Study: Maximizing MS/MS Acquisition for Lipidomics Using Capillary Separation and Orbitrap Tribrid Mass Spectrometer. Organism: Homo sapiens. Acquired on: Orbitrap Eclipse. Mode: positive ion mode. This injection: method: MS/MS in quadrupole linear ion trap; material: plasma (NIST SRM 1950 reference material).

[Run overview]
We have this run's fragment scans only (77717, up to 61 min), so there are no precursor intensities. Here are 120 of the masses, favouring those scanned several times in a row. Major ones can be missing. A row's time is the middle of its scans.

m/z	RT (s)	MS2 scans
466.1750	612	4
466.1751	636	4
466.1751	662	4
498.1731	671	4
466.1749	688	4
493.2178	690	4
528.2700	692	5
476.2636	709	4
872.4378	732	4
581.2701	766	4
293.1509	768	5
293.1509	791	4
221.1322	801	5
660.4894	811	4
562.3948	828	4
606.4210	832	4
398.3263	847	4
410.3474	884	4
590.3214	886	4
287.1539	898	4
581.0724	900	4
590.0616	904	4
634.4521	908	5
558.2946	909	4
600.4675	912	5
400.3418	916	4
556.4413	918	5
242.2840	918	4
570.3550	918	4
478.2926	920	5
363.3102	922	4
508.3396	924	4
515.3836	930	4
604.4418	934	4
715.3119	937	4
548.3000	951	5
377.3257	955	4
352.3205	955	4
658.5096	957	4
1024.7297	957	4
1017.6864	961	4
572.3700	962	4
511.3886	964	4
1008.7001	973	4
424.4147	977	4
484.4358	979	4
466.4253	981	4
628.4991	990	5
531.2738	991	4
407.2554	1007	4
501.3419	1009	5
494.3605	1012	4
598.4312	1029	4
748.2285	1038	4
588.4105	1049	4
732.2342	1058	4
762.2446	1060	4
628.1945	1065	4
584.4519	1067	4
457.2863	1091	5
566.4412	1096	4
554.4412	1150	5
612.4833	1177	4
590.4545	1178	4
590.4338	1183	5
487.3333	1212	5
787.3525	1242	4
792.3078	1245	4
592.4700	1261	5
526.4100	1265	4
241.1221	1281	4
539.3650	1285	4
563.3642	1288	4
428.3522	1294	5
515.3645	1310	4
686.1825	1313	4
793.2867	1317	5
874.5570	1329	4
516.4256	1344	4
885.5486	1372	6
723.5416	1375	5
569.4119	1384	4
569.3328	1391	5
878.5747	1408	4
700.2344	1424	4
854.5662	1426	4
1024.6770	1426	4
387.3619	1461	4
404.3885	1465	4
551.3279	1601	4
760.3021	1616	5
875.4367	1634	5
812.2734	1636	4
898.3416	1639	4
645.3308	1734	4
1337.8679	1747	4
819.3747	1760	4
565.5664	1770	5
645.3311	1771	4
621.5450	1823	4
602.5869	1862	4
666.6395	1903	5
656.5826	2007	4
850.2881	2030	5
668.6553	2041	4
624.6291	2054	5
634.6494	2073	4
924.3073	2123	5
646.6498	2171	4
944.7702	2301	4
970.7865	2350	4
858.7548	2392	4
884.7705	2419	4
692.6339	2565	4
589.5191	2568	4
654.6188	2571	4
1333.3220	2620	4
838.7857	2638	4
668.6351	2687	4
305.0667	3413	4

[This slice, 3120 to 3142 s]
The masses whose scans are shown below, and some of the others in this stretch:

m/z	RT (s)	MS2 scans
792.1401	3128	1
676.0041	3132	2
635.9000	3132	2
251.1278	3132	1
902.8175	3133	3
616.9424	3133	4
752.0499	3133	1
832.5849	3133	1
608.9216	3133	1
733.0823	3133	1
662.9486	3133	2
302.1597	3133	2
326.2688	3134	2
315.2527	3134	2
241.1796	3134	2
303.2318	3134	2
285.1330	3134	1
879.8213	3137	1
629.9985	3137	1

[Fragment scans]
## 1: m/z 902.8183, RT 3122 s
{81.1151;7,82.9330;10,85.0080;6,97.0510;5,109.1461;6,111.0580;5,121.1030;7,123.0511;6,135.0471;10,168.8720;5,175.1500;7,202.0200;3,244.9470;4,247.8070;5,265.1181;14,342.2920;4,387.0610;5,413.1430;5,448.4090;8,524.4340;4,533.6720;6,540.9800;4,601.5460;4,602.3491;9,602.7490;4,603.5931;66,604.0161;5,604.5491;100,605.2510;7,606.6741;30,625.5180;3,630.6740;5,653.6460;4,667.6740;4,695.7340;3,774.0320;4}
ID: Ion formula C57H108NO6+; adduct and structure open. (p = 0.97). Class: Glycerolipids.
Fragment ions:
- 604.5491 = C35H74NO6+

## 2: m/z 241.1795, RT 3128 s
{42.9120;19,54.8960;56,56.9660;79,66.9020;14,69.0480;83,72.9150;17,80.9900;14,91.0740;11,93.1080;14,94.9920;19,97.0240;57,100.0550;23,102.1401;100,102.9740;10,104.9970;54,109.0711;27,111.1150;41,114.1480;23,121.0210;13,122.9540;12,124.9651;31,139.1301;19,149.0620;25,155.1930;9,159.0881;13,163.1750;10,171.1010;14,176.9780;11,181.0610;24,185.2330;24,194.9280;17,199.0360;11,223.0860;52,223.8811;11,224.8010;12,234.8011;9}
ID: No confident formula. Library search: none.

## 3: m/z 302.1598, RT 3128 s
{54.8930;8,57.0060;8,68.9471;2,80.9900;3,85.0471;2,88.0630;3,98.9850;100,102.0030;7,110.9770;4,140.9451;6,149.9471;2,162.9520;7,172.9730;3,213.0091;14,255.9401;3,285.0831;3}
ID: Tentative composition C14H24NO6+. A better scan would help confirm this. Some main peaks are unassigned, so the spectrum may be mixed.

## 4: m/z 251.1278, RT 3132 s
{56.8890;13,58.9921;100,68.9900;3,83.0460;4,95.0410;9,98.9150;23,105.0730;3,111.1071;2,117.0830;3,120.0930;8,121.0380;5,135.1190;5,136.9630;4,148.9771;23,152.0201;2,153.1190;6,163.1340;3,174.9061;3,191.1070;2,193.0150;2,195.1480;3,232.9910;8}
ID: Tentative composition C14H19O4+. This ion alone may not settle the call. Some main peaks are unassigned, so the spectrum may be mixed.

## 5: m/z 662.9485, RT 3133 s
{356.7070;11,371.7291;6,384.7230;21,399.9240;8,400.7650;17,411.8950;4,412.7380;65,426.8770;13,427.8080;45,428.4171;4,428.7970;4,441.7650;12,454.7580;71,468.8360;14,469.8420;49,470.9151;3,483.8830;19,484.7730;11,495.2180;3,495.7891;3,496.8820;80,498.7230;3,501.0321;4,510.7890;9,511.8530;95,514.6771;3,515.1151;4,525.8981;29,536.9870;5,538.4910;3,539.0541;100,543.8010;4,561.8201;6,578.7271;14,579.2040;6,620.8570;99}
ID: Likely inorganic or metal-containing ion. (p = 0.65)

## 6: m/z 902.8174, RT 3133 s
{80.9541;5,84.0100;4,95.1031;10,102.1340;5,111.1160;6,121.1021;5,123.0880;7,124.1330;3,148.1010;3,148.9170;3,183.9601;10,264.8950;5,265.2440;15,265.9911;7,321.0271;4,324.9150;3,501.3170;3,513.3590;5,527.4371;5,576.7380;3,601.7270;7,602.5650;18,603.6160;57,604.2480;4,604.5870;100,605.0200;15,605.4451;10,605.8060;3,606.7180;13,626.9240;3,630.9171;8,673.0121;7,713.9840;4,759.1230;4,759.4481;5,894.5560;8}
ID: Tentative composition C57H108NO6+.

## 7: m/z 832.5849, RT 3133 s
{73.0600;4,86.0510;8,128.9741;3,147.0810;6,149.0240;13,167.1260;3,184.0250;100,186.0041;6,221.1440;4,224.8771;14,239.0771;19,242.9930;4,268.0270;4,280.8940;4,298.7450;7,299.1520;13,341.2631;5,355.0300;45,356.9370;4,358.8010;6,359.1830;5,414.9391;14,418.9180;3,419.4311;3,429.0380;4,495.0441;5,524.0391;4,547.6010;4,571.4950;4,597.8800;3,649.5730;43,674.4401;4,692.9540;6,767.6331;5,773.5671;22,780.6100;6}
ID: Tentative composition C48H83NO8P+.

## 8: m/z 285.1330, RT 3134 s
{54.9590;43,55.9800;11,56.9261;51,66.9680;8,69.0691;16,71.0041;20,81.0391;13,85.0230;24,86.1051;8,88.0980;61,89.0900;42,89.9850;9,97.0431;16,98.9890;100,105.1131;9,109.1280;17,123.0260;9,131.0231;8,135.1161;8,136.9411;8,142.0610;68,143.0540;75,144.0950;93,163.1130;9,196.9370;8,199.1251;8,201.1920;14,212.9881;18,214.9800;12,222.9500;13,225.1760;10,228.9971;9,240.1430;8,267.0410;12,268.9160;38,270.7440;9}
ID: No confident formula. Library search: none.

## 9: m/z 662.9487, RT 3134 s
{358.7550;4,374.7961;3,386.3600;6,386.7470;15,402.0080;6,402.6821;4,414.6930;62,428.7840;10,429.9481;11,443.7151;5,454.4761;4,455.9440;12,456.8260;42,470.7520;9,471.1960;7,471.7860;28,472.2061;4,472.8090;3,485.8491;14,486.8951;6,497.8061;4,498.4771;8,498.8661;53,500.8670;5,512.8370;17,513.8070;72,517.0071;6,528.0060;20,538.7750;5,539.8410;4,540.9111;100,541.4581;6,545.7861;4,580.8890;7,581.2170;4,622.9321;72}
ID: Likely inorganic or metal-containing ion. (p = 0.65)

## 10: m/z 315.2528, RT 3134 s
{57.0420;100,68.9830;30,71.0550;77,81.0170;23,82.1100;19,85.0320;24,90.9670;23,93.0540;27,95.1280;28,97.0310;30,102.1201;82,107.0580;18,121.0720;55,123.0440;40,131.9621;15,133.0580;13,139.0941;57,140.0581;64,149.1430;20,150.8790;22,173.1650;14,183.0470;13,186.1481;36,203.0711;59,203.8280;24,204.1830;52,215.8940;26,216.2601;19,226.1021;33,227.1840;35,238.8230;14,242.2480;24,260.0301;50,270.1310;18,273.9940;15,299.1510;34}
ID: No confident formula. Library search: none.

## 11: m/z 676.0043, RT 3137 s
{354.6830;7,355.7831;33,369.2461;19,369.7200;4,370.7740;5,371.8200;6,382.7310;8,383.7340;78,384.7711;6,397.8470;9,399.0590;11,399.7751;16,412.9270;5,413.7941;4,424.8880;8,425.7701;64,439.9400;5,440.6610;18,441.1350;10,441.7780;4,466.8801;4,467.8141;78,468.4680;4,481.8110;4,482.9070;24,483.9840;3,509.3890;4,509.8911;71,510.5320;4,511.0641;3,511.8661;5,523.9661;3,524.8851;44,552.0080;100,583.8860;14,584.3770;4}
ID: Likely inorganic or metal-containing ion. (p = 0.65)

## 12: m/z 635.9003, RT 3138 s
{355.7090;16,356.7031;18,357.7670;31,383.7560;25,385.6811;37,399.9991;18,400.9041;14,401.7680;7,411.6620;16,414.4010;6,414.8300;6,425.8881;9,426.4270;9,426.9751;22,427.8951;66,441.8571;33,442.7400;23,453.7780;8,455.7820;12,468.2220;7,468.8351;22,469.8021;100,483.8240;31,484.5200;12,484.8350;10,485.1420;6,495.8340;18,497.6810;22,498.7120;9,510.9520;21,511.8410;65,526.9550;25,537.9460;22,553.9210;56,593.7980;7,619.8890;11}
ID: Likely inorganic or metal-containing ion. (p = 0.65)

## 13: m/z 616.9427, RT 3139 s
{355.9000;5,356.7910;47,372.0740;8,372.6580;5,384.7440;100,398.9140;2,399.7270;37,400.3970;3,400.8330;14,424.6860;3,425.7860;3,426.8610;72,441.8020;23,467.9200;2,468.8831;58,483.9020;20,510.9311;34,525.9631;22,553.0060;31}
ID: Likely inorganic or metal-containing ion. (p = 0.65)

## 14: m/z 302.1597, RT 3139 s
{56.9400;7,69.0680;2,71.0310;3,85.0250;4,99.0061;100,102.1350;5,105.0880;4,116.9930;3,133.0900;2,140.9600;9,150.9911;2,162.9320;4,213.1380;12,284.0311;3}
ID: Ion formula C14H24NO6+; adduct and structure open. A better scan would help confirm this. Some main peaks are unassigned, so the spectrum may be mixed.

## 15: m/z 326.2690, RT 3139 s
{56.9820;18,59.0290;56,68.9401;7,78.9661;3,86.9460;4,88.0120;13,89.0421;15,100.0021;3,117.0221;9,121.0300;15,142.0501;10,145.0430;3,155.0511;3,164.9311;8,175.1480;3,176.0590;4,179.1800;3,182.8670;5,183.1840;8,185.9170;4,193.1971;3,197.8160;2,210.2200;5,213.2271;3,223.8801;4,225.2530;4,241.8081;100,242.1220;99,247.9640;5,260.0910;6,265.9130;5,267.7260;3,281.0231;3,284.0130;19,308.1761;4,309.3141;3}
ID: Tentative composition C19H36NO3+. Some main peaks are unassigned, so the spectrum may be mixed.

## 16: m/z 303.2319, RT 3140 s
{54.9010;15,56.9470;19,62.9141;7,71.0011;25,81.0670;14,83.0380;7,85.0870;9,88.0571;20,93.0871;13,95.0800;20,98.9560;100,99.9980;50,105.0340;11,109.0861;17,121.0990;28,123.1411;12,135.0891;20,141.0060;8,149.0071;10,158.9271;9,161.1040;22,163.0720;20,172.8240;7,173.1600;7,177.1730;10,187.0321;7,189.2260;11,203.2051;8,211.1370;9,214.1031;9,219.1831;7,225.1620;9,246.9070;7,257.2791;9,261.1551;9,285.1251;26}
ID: Tentative composition C20H31O2+. Some main peaks are unassigned, so the spectrum may be mixed.

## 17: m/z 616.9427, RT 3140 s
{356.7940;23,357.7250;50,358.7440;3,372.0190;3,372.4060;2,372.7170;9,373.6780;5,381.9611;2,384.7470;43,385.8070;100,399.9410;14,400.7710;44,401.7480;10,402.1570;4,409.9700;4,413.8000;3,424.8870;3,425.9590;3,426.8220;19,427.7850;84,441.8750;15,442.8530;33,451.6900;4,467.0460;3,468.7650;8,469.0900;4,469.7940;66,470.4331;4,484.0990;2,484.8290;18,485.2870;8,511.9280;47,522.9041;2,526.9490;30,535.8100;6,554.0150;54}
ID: Likely inorganic or metal-containing ion. (p = 0.65)

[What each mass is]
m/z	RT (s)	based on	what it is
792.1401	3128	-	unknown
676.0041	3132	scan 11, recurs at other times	probably an inorganic or metal-containing ion (perhaps background, or a peak's tail)
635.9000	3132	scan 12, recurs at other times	probably an inorganic or metal-containing ion (perhaps background, or a peak's tail)
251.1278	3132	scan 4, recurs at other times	tentatively C14H19O4+ (the spectrum may be mixed) (perhaps background, or a peak's tail)
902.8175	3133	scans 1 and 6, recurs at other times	C57H108NO6+ (perhaps background, or a peak's tail)
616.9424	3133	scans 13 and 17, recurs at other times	probably an inorganic or metal-containing ion (perhaps background, or a peak's tail)
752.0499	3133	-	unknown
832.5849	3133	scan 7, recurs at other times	tentatively C48H83NO8P+ (perhaps background, or a peak's tail)
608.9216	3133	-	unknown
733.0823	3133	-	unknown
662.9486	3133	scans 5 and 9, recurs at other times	probably an inorganic or metal-containing ion (perhaps background, or a peak's tail)
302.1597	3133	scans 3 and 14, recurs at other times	tentatively C14H24NO6+ (the spectrum may be mixed) (perhaps background, or a peak's tail)
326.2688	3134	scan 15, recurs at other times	tentatively C19H36NO3+ (the spectrum may be mixed) (perhaps background, or a peak's tail)
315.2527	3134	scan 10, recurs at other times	unknown (perhaps background, or a peak's tail)
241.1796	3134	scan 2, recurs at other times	unknown (perhaps background, or a peak's tail)
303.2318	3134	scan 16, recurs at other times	tentatively C20H31O2+ (the spectrum may be mixed) (perhaps background, or a peak's tail)
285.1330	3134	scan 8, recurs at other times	unknown (perhaps background, or a peak's tail)
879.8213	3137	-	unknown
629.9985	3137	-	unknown